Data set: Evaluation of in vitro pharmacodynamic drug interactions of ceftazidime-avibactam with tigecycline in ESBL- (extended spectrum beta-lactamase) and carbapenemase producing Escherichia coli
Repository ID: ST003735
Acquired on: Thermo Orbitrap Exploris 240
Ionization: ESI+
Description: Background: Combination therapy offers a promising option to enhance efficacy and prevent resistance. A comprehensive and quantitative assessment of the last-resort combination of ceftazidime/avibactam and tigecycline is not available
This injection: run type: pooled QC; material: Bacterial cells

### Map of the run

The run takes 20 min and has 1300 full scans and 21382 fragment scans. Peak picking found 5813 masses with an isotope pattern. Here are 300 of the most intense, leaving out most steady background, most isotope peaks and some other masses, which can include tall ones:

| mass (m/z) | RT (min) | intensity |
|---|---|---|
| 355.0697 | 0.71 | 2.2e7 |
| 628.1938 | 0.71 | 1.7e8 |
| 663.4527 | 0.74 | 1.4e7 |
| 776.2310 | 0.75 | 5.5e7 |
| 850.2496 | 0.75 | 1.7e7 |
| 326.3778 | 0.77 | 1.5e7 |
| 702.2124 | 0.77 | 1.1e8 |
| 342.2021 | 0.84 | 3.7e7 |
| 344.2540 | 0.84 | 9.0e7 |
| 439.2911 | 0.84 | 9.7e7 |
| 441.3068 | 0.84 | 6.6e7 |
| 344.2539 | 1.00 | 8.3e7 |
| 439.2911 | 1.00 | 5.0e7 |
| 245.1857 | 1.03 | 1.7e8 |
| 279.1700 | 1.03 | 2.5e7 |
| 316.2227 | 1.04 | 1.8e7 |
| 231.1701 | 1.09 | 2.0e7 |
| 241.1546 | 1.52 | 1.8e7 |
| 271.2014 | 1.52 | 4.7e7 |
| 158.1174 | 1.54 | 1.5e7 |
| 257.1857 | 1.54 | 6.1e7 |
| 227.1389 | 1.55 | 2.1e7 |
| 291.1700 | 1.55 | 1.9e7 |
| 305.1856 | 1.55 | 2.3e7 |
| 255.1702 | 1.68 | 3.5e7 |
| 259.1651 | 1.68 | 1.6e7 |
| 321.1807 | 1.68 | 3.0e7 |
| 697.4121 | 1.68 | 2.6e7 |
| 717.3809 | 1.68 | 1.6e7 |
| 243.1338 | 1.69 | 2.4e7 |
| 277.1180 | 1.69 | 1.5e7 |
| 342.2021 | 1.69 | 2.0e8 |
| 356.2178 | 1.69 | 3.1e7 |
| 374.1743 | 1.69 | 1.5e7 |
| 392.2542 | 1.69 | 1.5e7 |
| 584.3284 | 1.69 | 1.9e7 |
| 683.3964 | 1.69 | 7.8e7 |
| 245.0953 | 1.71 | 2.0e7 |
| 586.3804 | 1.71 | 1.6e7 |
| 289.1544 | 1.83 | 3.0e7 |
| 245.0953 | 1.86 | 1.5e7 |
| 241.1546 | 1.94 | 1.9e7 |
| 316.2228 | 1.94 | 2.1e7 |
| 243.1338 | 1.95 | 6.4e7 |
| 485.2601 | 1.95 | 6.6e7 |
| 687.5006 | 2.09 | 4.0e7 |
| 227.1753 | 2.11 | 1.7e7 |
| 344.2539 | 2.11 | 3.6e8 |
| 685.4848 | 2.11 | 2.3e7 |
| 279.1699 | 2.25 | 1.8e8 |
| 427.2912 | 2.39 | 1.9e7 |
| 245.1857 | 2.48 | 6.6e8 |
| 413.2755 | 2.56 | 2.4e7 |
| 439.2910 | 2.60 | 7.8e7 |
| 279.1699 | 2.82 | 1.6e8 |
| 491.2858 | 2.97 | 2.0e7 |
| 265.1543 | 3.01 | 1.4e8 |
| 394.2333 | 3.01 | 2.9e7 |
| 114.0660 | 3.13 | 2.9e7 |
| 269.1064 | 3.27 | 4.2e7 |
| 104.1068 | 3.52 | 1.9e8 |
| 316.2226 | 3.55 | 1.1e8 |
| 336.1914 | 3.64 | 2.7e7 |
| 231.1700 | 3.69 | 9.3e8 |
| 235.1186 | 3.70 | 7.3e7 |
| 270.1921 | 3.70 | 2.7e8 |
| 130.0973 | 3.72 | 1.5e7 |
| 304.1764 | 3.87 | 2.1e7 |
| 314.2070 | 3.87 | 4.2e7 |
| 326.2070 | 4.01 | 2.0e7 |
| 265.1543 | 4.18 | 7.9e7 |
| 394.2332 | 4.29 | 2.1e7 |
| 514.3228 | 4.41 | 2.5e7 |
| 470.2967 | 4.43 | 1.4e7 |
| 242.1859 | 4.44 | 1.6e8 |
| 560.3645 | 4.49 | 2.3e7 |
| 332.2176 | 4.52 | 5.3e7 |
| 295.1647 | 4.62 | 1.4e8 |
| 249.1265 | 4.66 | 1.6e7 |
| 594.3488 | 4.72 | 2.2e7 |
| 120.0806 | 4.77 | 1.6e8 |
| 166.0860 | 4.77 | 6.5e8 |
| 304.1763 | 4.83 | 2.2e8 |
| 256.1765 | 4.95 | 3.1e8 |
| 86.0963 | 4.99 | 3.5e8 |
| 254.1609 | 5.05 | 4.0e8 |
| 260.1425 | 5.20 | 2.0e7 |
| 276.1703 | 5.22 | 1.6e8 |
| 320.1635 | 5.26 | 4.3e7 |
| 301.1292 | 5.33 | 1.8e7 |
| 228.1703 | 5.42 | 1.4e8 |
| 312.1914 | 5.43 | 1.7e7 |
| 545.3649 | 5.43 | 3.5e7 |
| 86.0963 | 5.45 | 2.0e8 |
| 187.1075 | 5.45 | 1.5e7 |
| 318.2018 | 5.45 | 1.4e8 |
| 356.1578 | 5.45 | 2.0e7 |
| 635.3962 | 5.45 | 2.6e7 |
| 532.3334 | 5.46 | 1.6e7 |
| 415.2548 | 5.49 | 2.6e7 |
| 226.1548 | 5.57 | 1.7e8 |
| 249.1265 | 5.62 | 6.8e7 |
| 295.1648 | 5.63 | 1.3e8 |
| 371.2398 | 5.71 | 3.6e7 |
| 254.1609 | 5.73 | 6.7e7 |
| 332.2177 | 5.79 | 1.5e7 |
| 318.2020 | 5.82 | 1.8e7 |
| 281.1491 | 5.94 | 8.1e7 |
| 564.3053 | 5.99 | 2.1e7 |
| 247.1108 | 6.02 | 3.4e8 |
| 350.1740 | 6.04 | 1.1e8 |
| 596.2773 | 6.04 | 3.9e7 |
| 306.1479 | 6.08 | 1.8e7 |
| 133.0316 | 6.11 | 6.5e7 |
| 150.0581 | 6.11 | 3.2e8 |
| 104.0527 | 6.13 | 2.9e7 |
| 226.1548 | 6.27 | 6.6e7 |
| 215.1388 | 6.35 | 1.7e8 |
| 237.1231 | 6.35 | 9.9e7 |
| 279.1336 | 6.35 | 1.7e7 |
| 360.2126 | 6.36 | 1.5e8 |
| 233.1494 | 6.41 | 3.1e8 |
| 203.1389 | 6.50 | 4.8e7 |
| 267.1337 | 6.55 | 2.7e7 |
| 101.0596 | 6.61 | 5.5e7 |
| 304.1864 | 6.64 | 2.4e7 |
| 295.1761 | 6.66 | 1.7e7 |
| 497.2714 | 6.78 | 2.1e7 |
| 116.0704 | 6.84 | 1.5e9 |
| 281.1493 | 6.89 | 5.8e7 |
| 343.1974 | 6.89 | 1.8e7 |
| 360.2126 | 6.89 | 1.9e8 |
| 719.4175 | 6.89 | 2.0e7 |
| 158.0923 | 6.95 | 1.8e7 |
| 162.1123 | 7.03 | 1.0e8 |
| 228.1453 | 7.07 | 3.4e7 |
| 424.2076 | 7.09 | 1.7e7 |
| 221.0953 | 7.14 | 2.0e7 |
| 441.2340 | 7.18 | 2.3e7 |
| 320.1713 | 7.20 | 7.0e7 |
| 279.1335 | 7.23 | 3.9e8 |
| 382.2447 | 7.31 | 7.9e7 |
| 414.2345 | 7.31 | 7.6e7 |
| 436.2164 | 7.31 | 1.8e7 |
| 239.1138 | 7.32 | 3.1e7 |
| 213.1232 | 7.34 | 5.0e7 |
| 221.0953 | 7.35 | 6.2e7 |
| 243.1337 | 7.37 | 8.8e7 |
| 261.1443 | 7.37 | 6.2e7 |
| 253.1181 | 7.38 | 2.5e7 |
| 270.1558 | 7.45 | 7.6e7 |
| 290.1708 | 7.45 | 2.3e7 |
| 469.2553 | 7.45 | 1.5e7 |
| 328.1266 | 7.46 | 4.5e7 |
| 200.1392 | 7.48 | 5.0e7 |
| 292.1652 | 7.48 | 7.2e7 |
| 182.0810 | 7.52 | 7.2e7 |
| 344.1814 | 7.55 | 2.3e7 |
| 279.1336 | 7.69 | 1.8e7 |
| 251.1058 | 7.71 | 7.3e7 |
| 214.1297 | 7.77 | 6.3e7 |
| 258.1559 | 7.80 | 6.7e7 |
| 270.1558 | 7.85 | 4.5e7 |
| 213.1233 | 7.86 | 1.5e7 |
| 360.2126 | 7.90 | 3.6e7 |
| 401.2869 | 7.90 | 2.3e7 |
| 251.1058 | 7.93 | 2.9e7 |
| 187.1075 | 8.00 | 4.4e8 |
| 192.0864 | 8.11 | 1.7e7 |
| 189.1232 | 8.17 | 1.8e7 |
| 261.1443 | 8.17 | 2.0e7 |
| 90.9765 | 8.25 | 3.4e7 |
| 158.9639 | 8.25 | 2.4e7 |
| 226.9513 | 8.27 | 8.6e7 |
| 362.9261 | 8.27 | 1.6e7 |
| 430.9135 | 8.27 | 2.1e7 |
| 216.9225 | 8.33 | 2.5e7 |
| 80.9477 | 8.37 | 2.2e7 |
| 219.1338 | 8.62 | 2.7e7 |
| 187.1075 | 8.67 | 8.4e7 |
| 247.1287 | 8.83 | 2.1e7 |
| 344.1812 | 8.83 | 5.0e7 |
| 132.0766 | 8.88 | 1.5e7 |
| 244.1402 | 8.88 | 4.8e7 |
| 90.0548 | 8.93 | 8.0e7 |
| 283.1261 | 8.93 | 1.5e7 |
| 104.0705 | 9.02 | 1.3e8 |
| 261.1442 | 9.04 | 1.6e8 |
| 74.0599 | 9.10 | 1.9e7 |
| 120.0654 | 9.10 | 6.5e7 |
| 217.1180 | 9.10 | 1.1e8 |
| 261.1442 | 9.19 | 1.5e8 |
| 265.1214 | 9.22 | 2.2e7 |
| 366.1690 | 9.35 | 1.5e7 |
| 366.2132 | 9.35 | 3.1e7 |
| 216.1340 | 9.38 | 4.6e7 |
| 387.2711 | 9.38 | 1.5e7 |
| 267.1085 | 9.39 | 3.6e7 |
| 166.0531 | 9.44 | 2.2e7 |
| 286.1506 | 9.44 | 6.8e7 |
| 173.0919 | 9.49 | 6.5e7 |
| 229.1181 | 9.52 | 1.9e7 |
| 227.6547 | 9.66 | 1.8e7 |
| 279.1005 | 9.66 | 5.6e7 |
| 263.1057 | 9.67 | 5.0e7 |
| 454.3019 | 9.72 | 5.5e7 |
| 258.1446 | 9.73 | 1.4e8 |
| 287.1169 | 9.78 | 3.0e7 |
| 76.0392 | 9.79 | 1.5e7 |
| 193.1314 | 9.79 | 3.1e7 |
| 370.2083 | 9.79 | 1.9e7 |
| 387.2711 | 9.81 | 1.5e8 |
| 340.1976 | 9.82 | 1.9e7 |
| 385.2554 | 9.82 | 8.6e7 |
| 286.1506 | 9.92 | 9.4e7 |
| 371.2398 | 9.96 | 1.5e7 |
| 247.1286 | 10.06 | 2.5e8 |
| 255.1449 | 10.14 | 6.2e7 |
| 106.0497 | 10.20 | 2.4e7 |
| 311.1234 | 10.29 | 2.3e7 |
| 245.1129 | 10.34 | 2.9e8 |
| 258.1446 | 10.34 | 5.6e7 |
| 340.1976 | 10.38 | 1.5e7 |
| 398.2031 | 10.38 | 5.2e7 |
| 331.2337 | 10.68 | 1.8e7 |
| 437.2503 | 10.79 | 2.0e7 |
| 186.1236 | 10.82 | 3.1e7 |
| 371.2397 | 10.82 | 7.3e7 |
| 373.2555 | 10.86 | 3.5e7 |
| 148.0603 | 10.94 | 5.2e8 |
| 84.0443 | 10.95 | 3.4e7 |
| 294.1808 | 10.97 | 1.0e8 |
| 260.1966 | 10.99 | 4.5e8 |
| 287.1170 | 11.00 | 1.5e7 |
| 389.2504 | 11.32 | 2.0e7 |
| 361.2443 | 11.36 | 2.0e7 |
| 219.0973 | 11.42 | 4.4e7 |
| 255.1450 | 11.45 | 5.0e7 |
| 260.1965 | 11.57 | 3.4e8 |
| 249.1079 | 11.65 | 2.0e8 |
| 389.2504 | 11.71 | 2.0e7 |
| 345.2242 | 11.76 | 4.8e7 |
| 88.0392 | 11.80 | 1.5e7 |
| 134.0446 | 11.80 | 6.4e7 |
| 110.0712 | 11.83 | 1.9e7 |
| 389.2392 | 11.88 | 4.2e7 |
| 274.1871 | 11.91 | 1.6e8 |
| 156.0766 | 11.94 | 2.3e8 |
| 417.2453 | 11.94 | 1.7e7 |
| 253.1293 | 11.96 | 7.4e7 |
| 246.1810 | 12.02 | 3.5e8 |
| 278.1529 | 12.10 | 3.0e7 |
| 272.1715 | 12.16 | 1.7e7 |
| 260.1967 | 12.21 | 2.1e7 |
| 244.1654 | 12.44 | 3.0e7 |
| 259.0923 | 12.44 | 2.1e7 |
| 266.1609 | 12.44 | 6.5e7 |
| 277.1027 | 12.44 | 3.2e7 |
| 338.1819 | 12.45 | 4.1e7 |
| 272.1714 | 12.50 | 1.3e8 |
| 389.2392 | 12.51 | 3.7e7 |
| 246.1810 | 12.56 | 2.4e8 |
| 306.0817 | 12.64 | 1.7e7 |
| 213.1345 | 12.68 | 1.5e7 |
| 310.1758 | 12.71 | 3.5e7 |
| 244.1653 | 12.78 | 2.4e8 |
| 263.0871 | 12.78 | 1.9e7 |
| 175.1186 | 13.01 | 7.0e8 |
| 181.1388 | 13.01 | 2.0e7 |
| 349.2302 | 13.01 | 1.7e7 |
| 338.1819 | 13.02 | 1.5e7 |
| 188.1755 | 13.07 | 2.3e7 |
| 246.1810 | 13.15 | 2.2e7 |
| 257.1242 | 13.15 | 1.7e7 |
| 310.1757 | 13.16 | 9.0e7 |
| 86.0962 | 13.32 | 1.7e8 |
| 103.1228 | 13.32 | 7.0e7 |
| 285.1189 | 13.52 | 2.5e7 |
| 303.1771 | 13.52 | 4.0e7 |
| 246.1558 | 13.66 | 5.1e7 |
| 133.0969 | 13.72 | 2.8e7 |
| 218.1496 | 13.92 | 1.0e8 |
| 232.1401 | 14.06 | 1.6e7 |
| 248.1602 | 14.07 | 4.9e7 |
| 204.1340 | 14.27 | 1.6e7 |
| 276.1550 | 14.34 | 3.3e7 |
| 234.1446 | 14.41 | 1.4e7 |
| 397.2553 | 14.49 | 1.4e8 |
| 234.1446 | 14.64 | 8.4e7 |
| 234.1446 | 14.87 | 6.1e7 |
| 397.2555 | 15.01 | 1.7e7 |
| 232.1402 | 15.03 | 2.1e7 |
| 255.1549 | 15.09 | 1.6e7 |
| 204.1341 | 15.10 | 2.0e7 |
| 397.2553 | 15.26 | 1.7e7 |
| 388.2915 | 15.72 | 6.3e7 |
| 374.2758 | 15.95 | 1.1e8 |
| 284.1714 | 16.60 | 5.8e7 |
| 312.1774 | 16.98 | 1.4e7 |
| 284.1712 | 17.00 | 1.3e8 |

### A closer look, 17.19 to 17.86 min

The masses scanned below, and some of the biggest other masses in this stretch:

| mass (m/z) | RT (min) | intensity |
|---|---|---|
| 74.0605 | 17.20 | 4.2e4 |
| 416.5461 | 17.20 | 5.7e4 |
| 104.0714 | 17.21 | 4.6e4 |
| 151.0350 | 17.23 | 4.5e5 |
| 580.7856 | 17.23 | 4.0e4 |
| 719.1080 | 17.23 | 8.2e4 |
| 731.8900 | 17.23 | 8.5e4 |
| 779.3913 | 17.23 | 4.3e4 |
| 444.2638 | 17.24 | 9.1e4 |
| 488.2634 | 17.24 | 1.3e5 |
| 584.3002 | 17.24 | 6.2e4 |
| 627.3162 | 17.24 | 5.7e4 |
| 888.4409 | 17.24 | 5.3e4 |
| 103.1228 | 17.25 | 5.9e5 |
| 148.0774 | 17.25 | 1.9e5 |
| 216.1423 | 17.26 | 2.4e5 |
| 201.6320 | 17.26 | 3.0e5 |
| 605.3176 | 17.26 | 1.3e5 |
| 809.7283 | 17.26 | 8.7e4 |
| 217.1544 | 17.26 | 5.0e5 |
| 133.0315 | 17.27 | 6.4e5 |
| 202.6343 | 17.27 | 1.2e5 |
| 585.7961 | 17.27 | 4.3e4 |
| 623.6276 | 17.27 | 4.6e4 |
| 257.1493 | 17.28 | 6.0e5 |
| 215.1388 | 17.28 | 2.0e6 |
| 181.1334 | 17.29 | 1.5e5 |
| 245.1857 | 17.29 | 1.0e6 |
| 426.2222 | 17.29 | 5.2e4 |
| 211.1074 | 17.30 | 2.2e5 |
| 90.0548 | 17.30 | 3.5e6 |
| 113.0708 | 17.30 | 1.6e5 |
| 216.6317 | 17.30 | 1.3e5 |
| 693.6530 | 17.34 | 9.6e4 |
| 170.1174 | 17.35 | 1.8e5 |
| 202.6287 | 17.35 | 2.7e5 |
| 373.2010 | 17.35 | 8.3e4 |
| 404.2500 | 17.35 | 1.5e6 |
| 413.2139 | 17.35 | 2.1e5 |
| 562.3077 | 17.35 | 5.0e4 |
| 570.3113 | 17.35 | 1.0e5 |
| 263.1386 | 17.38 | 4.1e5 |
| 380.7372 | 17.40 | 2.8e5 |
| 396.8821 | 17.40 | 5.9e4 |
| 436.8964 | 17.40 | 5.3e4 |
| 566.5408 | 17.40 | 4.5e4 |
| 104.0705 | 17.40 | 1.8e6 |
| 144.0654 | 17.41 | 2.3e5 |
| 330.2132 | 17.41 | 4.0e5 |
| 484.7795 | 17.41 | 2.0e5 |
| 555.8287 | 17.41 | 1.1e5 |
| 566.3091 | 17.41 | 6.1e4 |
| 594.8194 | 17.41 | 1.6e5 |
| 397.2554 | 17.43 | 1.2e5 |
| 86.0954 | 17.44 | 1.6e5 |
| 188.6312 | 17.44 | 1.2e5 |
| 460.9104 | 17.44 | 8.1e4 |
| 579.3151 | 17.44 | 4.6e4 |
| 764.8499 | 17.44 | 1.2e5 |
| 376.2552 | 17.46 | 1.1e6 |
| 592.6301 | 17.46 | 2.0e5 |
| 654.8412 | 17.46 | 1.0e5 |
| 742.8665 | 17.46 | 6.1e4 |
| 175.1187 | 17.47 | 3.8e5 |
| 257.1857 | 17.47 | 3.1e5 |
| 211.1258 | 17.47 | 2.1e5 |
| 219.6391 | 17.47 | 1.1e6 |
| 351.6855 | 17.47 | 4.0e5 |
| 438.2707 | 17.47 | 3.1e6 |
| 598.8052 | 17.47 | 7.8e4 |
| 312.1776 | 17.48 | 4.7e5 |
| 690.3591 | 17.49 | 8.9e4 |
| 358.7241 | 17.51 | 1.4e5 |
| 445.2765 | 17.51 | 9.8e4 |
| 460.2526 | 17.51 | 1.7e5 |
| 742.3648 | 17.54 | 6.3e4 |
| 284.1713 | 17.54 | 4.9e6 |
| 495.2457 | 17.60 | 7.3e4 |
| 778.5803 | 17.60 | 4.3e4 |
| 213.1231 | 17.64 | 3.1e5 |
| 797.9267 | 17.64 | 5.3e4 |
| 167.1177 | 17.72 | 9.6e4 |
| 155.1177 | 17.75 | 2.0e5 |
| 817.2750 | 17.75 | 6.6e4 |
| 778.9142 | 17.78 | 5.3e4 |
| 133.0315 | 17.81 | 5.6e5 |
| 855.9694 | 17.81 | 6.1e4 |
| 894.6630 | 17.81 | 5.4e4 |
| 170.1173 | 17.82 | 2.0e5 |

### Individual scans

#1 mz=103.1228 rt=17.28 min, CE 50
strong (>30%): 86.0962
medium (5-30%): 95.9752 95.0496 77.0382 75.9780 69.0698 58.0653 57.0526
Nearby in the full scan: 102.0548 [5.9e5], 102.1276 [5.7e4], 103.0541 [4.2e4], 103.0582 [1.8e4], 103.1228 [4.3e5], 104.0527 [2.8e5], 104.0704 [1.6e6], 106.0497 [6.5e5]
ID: [M+H]+ of C5H14N2; best candidate, uncertain: Cadaverine, NCCCCCN. Estimated probability 0.70. Likely class: Organonitrogen compounds. A better scan would help confirm this.
Candidates for C5H14N2 [M+H]+, with the chance of each:
  Cadaverine, NCCCCCN (0.70)
  not listed (0.30)
Peak assignments:
  58.0653: C3H8N+ loss of C2H7N
  86.0962: C5H12N+ loss of NH3

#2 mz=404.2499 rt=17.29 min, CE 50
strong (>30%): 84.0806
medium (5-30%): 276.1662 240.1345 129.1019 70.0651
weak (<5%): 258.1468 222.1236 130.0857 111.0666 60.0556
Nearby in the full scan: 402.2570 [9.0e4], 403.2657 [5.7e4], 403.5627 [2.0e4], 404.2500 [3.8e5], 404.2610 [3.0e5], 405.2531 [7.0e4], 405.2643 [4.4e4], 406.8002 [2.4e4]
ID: [M+H]+ of C17H33N5O6; a weak lead is lysylglutamyllysine, NCCCCC(N)C(=O)NC(CCC(=O)O)C(=O)NC(CCCCN)C(=O)O or something close to it. Estimated probability 0.64. Likely class: Polypeptides.
Peak assignments:
  70.0651: C4H8N+
  84.0806: C5H10N+
  129.1019: C6H13N2O+
  130.0857: C6H12NO2+
  240.1345: C11H18N3O3+
  276.1662: C10H22N5O4+

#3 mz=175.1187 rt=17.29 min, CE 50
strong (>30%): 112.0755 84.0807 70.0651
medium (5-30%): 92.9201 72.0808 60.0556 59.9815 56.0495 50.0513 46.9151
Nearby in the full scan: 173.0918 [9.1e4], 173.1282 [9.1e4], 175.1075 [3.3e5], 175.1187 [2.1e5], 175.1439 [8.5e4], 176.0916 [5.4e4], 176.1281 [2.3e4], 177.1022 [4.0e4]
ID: Likely Arginine, NC(N)=NCCCC(N)C(=O)O (C6H14N4O2, [M+H]+). Estimated probability 0.74. Likely class: Carboxylic acids and derivatives. The spectrum may be mixed.
Candidates for C6H14N4O2 [M+H]+, with the chance of each:
  Arginine, NC(N)=NCCCC(N)C(=O)O (0.74)
  not listed (0.26)
Peak assignments:
  56.0495: C3H6N+
  70.0651: C4H8N+
  72.0808: C4H10N+
  84.0807: C5H10N+ loss of CH5N3O2

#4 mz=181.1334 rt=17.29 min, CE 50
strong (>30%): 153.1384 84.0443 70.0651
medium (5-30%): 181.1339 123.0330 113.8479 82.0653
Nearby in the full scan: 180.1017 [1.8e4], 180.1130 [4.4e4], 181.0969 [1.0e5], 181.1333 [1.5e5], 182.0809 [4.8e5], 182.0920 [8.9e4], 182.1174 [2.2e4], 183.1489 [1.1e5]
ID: Ion formula C10H17N2O+; adduct and structure open. Estimated probability 1.00.
Peak assignments:
  70.0651: C4H8N+
  82.0653: C5H8N+ loss of C5H9NO
  84.0443: C4H6NO+ loss of C6H11N
  153.1384: C9H17N2+ loss of CO
  181.1339: precursor

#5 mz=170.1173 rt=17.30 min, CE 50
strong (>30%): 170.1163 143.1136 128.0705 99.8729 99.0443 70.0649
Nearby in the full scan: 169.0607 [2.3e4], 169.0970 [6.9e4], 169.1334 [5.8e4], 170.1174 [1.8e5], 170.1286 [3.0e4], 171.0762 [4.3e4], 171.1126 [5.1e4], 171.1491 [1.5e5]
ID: C9H16NO2+; most likely C9H15NO2 as [M+H]+. No structure assigned. Estimated probability 0.80.
Candidates for C9H15NO2 [M+H]+, with the chance of each:
  4-(but-3-enylamino)-3-methylbut-2-enoic acid, C=CCCNCC(C)=CC(=O)O (0.11)
  not listed (0.89)
Peak assignments:
  70.0649: C4H8N+
  99.0443: C5H7O2+ loss of C4H9N
  128.0705: C6H10NO2+ loss of C3H6
  170.1163: precursor

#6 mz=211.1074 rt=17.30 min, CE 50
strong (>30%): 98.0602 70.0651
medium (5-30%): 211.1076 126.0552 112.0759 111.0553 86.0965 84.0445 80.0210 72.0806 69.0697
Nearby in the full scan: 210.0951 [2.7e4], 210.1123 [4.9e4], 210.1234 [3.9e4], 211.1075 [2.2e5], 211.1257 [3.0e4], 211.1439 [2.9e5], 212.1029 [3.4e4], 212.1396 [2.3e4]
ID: Ion formula C10H15N2O3+; adduct and structure open. Estimated probability 0.99.
Candidates for C10H14N2O3 [M+H]+, with the chance of each:
  Cyclic-Pro-hyp, O=C1C2CC(O)CN2C(=O)C2CCCN12 (0.10)
  not listed (0.90)
Peak assignments:
  69.0697: C5H9+
  70.0651: C4H8N+
  72.0806: C4H10N+
  84.0445: C4H6NO+
  86.0965: C5H12N+
  98.0602: C5H8NO+
  111.0553: C5H7N2O+
  112.0759: C6H10NO+ loss of C4H5NO2
  126.0552: C6H8NO2+ loss of C4H7NO
  211.1076: precursor

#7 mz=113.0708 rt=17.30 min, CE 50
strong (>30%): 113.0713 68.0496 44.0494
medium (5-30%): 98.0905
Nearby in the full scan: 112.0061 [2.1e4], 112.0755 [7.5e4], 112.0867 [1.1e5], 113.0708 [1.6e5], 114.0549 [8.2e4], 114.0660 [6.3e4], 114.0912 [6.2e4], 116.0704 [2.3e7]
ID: C5H9N2O+; most likely C5H8N2O as [M+H]+. No structure assigned. Estimated probability 0.76.
Candidates for C5H8N2O [M+H]+, with the chance of each:
  2,4-dimethyl-1,2-dihydroimidazol-5-one, CC1=NC(C)NC1=O (0.21)
  3-imino-1-methylpyrrolidin-2-one, CN1CCC(=N)C1=O (0.03)
  not listed (0.76)
Peak assignments:
  44.0494: C2H6N+ loss of C3H3NO
  68.0496: C4H6N+ loss of CH3NO
  113.0713: precursor

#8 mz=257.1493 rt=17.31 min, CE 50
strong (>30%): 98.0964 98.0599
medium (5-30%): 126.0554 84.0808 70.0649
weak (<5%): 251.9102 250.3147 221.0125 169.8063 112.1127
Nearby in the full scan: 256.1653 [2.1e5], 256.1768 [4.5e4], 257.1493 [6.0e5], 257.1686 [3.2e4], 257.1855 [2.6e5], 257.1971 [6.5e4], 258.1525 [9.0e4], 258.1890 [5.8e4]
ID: C12H21N2O4+; most likely C12H20N2O4 as [M+H]+. No structure assigned. Estimated probability 0.76. Likely class: Carboxylic acids and derivatives.
Candidates for C12H20N2O4 [M+H]+, with the chance of each:
  CCC(C)C(NC(=O)CN1CCCC1=O)C(=O)O (0.10)
  CC(C)CC(NC(=O)C1CCCN1C=O)C(=O)O (in silico) (0.06)
  CCC(C)C(NC(=O)C1CCCN1C=O)C(=O)O (in silico) (0.05)
  CC(C)CC(NC(=O)CN1CCCC1=O)C(=O)O (0.03)
  not listed (0.76)
Peak assignments:
  70.0649: C4H8N+
  84.0808: C5H10N+
  98.0599: C5H8NO+
  98.0964: C6H12N+
  112.1127: C7H14N+
  126.0554: C6H8NO2+

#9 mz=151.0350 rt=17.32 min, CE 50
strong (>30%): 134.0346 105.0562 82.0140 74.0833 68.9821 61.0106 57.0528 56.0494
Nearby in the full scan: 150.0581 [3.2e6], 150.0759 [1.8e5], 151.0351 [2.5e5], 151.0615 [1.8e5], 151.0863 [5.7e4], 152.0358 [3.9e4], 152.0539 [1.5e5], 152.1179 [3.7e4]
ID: Reads as magnesium adduct ion (MgC5H7N2O2+). A better scan would help confirm this. Estimated probability 0.82. The spectrum may be mixed.

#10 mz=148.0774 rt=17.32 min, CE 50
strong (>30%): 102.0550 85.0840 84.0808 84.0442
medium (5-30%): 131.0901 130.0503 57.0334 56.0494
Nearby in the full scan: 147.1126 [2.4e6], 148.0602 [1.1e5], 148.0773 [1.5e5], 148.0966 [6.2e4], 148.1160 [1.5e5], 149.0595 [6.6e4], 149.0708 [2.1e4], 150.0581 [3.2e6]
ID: Low-mass fragments fit 84.0808 C5H10N+, 57.0334 C3H5O+, 56.0494 C3H6N+. Commonly read as 84.0808 (lysine or pipecolate immonium), though other structures fit. The spectrum may be mixed.

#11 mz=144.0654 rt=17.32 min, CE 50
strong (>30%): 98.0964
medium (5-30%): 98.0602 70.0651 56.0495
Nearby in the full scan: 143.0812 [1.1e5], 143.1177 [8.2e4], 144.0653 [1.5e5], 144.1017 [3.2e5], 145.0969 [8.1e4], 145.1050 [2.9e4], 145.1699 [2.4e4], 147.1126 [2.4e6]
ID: C6H10NO3+; most likely C6H9NO3 as [M+H]+. No structure assigned. Much of the strong signal is not assigned to this ion. The spectrum may be mixed.

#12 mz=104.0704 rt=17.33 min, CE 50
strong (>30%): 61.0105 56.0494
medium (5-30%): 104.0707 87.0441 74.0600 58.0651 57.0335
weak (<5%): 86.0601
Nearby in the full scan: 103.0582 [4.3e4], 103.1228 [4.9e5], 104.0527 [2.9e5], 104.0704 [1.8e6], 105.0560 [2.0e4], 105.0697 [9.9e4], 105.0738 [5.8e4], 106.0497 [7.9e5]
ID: C4H10NO2+; most likely C4H9NO2 as [M+H]+. No structure assigned. Estimated probability 0.86.
Candidates for C4H9NO2 [M+H]+, with the chance of each:
  (3-aminooxetan-3-yl)methanol, NC1(CO)COC1 (0.11)
  not listed (0.89)
Peak assignments:
  56.0494: C3H6N+ loss of CH4O2
  57.0335: C3H5O+ loss of CH5NO
  58.0651: C3H8N+ loss of CH2O2
  74.0600: C3H8NO+ loss of CH2O
  87.0441: C4H7O2+ loss of NH3
  104.0707: precursor

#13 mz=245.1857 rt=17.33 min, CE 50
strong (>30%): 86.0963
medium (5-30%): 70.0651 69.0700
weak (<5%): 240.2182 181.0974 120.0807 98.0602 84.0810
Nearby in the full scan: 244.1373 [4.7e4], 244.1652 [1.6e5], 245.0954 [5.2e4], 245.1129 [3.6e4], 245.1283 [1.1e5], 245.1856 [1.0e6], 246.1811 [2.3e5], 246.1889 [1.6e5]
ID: [M+H]+ of C12H24N2O3; a weak lead is H-Leu-Ile-OH, CCC(C)C(NC(=O)C(N)CC(C)C)C(=O)O or something close to it. Estimated probability 0.58. Likely class: Carboxylic acids and derivatives.
Peak assignments:
  69.0700: C5H9+
  70.0651: C4H8N+
  86.0963: C5H12N+
  120.0807: C8H10N+

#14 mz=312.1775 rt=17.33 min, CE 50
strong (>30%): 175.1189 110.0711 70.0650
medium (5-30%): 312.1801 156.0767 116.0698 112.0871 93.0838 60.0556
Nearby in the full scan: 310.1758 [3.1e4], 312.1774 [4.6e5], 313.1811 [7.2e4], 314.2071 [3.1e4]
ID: [M+H]+ of C12H21N7O3; a weak lead is arginylhistidine, N=C(N)NCCCC(N)C(=O)NC(Cc1cnc[nH]1)C(=O)O or something close to it. Estimated probability 0.51. Likely class: Carboxylic acids and derivatives.
Candidates for C12H21N7O3 [M+H]+, with the chance of each:
  arginylhistidine, N=C(N)NCCCC(N)C(=O)NC(Cc1cnc[nH]1)C(=O)O (0.32)
  histidylarginine, NC(N)=NCCCC(NC(=O)C(N)Cc1cnc[nH]1)C(=O)O (0.05)
  not listed (0.63)
Peak assignments:
  70.0650: C4H8N+
  110.0711: C5H8N3+
  112.0871: C5H10N3+
  116.0698: C5H10NO2+
  156.0767: C6H10N3O2+
  175.1189: C6H15N4O2+
  312.1801: precursor

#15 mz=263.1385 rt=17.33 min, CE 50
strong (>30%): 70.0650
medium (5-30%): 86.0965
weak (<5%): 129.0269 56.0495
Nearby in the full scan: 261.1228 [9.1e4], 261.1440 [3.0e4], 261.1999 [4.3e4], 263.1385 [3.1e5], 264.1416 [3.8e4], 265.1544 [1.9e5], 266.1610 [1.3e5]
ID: Best ion formula, uncertain: C14H19N2O3+. Estimated probability 0.80.
Peak assignments:
  70.0650: C4H8N+
  86.0965: C5H12N+

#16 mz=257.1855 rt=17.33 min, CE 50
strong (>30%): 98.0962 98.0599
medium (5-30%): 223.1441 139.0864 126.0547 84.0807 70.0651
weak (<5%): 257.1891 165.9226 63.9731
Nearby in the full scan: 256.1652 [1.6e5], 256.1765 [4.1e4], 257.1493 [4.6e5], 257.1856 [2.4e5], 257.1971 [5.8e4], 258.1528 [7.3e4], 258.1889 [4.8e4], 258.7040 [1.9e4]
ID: Best ion formula, uncertain: C13H25N2O3+. Estimated probability 0.83. The spectrum may be mixed.
Peak assignments:
  70.0651: C4H8N+
  84.0807: C5H10N+
  98.0599: C5H8NO+
  98.0962: C6H12N+
  126.0547: C6H8NO2+
  139.0864: C7H11N2O+
  223.1441: C12H19N2O2+

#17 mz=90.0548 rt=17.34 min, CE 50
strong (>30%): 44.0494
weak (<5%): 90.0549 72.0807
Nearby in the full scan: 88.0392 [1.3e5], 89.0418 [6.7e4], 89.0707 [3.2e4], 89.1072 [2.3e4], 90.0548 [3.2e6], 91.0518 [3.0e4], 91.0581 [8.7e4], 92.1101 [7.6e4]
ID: [M+H]+ of C3H7NO2; best candidate, uncertain: Alanine, CC(N)C(=O)O. Estimated probability 0.51. Likely class: Carboxylic acids and derivatives.
Candidates for C3H7NO2 [M+H]+, with the chance of each:
  Alanine, CC(N)C(=O)O (0.51)
  Sarcosine, CNCC(=O)O (0.13)
  not listed (0.36)
Peak assignments:
  44.0494: C2H6N+ loss of CH2O2
  90.0549: precursor

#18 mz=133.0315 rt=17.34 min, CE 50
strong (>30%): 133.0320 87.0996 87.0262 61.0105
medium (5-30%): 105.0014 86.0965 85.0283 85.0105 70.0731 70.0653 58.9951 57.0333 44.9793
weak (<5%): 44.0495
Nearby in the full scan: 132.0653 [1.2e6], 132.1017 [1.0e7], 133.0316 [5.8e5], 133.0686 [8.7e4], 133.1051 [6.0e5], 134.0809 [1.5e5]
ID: Losses from the precursor: CH2O2 to 87.0262. Low-mass fragments fit 85.0283 C4H5O2+, 57.0333 C3H5O+. The spectrum may be mixed.

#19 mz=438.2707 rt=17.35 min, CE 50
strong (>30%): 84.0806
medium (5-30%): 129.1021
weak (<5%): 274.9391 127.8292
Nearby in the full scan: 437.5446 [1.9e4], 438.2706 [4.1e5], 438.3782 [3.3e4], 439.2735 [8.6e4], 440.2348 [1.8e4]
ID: C21H36N5O5+; most likely C21H35N5O5 as [M+H]+. No structure assigned. Estimated probability 0.72.
Candidates for C21H35N5O5 [M+H]+, with the chance of each:
  Lysyl-tyrosyl-lysine acetate, NCCCCC(N)C(=O)NC(Cc1ccc(O)cc1)C(=O)NC(CCCCN)C(=O)O (0.47)
  Lys-Lys-Tyr, NCCCCC(N)C(=O)NC(CCCCN)C(=O)NC(Cc1ccc(O)cc1)C(=O)O (0.06)
  not listed (0.47)
Peak assignments:
  84.0806: C5H10N+
  129.1021: C6H13N2O+

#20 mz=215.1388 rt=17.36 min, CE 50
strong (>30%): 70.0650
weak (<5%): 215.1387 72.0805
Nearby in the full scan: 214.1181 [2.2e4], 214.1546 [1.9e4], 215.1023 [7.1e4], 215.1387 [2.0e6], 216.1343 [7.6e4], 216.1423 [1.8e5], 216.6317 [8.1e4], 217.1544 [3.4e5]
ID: [M+H]+ of C10H18N2O3; probably H-Pro-Val-OH, CC(C)C(NC(=O)C1CCCN1)C(=O)O or a near isomer. Estimated probability 0.77. Likely class: Carboxylic acids and derivatives.
Peak assignments:
  70.0650: C4H8N+
  215.1387: precursor

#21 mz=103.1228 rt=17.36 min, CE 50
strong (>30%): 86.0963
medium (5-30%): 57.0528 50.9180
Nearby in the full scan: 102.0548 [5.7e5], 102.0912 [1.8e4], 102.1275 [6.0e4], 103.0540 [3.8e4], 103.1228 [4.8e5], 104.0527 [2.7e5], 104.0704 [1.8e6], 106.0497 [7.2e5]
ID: C5H15N2+; most likely C5H14N2 as [M+H]+. No structure assigned. Estimated probability 0.88. Likely class: Organonitrogen compounds.
Candidates for C5H14N2 [M+H]+, with the chance of each:
  Dimethylaminopropylamine, CN(C)CCCN (0.32)
  Cadaverine, NCCCCCN (0.07)
  N-Isopropylethylenediamine, CC(C)NCCN (0.04)
  not listed (0.57)
Peak assignments:
  86.0963: C5H12N+ loss of NH3

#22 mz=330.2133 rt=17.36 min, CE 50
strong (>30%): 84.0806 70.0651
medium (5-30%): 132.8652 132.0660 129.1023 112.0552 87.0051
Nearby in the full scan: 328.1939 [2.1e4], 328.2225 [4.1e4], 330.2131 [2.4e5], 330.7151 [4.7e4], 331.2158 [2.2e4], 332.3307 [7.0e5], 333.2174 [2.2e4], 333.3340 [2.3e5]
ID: C14H28N5O4+; most likely C14H27N5O4 as [M+H]+. No structure assigned. Estimated probability 0.76.
Peak assignments:
  70.0651: C4H8N+
  84.0806: C5H10N+
  129.1023: C6H13N2O+
  132.0660: C5H10NO3+

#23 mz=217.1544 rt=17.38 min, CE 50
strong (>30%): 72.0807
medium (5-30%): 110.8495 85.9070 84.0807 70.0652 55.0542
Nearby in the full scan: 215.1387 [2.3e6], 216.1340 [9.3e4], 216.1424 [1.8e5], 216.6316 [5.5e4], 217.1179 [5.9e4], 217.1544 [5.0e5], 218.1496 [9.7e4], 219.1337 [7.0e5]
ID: C10H21N2O3+; most likely C10H20N2O3 as [M+H]+. No structure assigned. Estimated probability 0.87.
Candidates for C10H20N2O3 [M+H]+, with the chance of each:
  Valylvaline, CC(C)C(N)C(=O)NC(C(=O)O)C(C)C (0.13)
  not listed (0.87)
Peak assignments:
  55.0542: C4H7+
  70.0652: C4H8N+
  72.0807: C4H10N+
  84.0807: C5H10N+

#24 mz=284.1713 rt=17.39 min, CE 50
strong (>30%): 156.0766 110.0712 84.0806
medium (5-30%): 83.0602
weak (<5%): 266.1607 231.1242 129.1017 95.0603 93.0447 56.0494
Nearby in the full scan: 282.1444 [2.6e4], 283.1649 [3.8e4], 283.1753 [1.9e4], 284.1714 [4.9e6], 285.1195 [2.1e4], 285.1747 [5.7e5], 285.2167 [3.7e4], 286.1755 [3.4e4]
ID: [M+H]+ of C12H21N5O3; probably lysylhistidine, NCCCCC(N)C(=O)NC(Cc1cnc[nH]1)C(=O)O or a near isomer. Estimated probability 0.72. Likely class: Carboxylic acids and derivatives.
Peak assignments:
  83.0602: C4H7N2+
  84.0806: C5H10N+
  93.0447: C5H5N2+
  95.0603: C5H7N2+
  110.0712: C5H8N3+
  129.1017: C6H13N2O+
  156.0766: C6H10N3O2+

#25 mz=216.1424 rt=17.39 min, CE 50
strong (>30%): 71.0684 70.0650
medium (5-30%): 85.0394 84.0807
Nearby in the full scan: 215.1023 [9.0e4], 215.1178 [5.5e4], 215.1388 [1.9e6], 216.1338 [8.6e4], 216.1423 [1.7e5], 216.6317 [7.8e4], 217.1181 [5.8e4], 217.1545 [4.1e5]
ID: C10H19N2O3+; most likely C10H18N2O3 as [M+H]+. No structure assigned. The selected precursor is its M+1 isotope peak. Estimated probability 0.92. The spectrum may be mixed.

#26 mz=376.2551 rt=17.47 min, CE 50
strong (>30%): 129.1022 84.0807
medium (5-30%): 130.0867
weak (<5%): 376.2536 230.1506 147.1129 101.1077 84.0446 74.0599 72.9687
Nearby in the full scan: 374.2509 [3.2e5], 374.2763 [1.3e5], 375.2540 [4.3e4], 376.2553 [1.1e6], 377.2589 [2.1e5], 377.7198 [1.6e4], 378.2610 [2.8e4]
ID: C16H34N5O5+; most likely C16H33N5O5 as [M+H]+. No structure assigned. Estimated probability 0.99.
Candidates for C16H33N5O5 [M+H]+, with the chance of each:
  lysylthreonyllysine, CC(O)C(NC(=O)C(N)CCCCN)C(=O)NC(CCCCN)C(=O)O (0.21)
  threonyllysyllysine, CC(O)C(N)C(=O)NC(CCCCN)C(=O)NC(CCCCN)C(=O)O (0.06)
  not listed (0.73)
Peak assignments:
  74.0599: C3H8NO+
  84.0446: C4H6NO+
  84.0807: C5H10N+
  129.1022: C6H13N2O+
  130.0867: C6H12NO2+
  147.1129: C6H15N2O2+
  376.2536: precursor

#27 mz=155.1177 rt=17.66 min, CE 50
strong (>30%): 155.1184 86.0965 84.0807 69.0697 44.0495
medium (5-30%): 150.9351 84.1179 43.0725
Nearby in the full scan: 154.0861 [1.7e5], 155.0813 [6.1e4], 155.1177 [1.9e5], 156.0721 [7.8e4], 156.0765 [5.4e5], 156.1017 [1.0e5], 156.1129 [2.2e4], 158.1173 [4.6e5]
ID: Ion formula C8H15N2O+; adduct and structure open. Estimated probability 0.99.
Peak assignments:
  44.0495: C2H6N+
  69.0697: C5H9+ loss of C3H6N2O
  84.0807: C5H10N+ loss of C3H5NO
  86.0965: C5H12N+ loss of C3H3NO
  155.1184: precursor

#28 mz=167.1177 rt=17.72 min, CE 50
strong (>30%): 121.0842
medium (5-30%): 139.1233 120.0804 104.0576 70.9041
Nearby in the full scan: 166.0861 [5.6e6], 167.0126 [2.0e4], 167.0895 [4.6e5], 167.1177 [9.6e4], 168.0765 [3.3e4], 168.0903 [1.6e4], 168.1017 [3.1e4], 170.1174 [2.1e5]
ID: Best ion formula, uncertain: C9H15N2O+. Possibly formed in the source. Much of the strong signal is not assigned to this ion. The spectrum may be mixed.

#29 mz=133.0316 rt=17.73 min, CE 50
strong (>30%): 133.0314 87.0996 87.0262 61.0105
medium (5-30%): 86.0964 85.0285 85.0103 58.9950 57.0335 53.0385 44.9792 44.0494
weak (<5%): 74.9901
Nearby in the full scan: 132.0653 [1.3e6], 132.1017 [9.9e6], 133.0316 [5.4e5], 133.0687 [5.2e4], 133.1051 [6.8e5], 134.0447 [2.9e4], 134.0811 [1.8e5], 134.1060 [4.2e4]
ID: Losses from the precursor: CH2O2 to 87.0262. Low-mass fragments fit 85.0285 C4H5O2+, 57.0335 C3H5O+, 53.0385 C4H5+. The spectrum may be mixed.

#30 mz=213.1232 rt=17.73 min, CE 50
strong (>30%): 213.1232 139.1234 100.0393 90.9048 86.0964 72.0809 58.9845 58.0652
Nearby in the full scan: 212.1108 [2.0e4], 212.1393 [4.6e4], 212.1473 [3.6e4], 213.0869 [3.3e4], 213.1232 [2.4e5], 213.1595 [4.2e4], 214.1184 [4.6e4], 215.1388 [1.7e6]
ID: Best ion formula, uncertain: C10H17N2O3+. Estimated probability 0.80.
Peak assignments:
  58.0652: C3H8N+
  72.0809: C4H10N+
  86.0964: C5H12N+
  100.0393: C4H6NO2+
  139.1234: C8H15N2+ loss of C2H2O3
  213.1232: precursor

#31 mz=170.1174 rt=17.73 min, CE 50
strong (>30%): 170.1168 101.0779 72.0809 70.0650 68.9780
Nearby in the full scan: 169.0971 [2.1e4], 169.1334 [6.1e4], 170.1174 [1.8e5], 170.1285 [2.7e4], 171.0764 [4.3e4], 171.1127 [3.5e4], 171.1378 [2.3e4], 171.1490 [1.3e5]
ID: C9H16NO2+; most likely C9H15NO2 as [M+H]+. No structure assigned. Estimated probability 0.83.
Peak assignments:
  70.0650: C4H8N+
  72.0809: C4H10N+ loss of C5H6O2
  170.1168: precursor

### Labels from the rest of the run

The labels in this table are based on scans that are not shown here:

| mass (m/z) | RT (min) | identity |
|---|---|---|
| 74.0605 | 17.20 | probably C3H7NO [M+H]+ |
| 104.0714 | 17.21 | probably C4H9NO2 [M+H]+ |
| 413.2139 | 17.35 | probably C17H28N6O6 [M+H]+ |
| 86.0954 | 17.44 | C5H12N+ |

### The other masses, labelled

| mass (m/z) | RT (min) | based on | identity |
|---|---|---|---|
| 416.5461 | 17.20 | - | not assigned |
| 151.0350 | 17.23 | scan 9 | probably a magnesium adduct ion |
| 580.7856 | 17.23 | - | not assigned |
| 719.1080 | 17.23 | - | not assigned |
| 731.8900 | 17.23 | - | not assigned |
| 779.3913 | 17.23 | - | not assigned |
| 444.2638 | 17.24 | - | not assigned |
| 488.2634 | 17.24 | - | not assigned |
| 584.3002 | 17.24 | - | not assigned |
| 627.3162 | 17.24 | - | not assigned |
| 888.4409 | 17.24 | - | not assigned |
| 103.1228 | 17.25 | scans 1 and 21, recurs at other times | tentatively Cadaverine, C5H14N2 [M+H]+ (perhaps background, or a peak's tail) |
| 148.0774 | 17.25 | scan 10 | not assigned |
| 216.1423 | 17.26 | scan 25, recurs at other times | perhaps an isotope peak of C10H19N2O3+ (perhaps background, or a peak's tail) |
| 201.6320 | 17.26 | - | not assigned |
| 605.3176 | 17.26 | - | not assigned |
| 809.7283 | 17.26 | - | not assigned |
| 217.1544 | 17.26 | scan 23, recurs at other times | probably C10H20N2O3 [M+H]+ (perhaps background, or a peak's tail) |
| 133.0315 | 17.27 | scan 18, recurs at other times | not assigned (perhaps background, or a peak's tail) |
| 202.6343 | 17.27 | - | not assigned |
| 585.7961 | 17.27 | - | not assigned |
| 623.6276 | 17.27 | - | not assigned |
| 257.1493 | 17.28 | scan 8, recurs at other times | probably C12H20N2O4 [M+H]+ (perhaps background, or a peak's tail) |
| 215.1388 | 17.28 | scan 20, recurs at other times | likely H-Pro-Val-OH or an isomer, C10H18N2O3 [M+H]+ (perhaps background, or a peak's tail) |
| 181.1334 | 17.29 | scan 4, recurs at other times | C10H17N2O+ (perhaps background, or a peak's tail) |
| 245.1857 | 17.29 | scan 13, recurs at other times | tentatively H-Leu-Ile-OH or an isomer, C12H24N2O3 [M+H]+ (perhaps background, or a peak's tail) |
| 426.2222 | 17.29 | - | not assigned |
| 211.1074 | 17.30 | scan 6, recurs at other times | C10H15N2O3+ (perhaps background, or a peak's tail) |
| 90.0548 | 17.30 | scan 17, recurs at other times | tentatively Alanine, C3H7NO2 [M+H]+ (perhaps background, or a peak's tail) |
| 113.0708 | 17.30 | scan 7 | probably C5H8N2O [M+H]+ |
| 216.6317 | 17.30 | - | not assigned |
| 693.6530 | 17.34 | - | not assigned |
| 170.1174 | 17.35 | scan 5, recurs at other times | probably C9H15NO2 [M+H]+ (perhaps background, or a peak's tail) |
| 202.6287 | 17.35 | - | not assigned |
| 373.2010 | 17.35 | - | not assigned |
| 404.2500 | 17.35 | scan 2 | tentatively lysylglutamyllysine or an isomer, C17H33N5O6 [M+H]+ |
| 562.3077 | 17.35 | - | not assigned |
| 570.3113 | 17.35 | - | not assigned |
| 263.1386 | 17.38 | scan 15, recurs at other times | tentatively C14H19N2O3+ (perhaps background, or a peak's tail) |
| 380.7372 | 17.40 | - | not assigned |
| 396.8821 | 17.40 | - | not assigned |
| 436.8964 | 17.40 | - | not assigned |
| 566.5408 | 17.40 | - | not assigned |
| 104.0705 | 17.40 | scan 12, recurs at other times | probably C4H9NO2 [M+H]+ (perhaps background, or a peak's tail) |
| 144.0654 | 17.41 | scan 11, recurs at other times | probably C6H9NO3 [M+H]+ (the spectrum may be mixed) (perhaps background, or a peak's tail) |
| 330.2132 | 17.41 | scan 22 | probably C14H27N5O4 [M+H]+ |
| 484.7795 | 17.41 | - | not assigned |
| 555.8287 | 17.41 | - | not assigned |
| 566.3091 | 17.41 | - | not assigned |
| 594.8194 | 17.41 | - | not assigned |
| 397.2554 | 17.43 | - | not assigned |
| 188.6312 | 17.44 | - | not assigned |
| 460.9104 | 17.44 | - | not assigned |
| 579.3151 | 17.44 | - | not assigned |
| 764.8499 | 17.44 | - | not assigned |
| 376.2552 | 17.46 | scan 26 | probably C16H33N5O5 [M+H]+ |
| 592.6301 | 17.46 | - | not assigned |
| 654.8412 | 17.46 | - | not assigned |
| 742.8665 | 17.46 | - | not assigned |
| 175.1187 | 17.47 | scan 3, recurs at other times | likely Arginine, C6H14N4O2 [M+H]+ (the spectrum may be mixed) (perhaps background, or a peak's tail) |
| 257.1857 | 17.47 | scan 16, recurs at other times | tentatively C13H25N2O3+ (the spectrum may be mixed) (perhaps background, or a peak's tail) |
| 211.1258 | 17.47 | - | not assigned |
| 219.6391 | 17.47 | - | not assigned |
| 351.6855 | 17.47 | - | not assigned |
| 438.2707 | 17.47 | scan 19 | probably C21H35N5O5 [M+H]+ |
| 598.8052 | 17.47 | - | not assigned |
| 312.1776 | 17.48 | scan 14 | tentatively arginylhistidine or an isomer, C12H21N7O3 [M+H]+ |
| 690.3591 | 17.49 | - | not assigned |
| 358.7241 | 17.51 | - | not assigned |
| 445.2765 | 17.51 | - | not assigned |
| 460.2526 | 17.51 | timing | probably [M+Na]+ of the molecule that gives 438.2707 (C21H35N5O5) |
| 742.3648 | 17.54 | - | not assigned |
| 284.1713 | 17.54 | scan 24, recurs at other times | likely lysylhistidine or an isomer, C12H21N5O3 [M+H]+ (perhaps background, or a peak's tail) |
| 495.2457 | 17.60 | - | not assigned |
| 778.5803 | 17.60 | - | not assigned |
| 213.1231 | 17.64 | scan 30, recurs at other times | tentatively C10H17N2O3+ (perhaps background, or a peak's tail) |
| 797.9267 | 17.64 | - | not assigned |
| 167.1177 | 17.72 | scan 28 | tentatively C9H15N2O+ (the spectrum may be mixed) |
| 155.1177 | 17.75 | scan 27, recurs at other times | C8H15N2O+ (perhaps background, or a peak's tail) |
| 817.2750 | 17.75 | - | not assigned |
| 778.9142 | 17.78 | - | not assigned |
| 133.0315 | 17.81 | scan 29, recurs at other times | not assigned (perhaps background, or a peak's tail) |
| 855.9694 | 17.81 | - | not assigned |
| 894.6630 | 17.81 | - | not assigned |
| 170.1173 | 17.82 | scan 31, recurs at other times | probably C9H15NO2 [M+H]+ (perhaps background, or a peak's tail) |

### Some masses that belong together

- At 17.47 min, 2 masses probably come from one molecule, C21H35N5O5: 438.2707 [M+H]+ and 460.2526 [M+Na]+.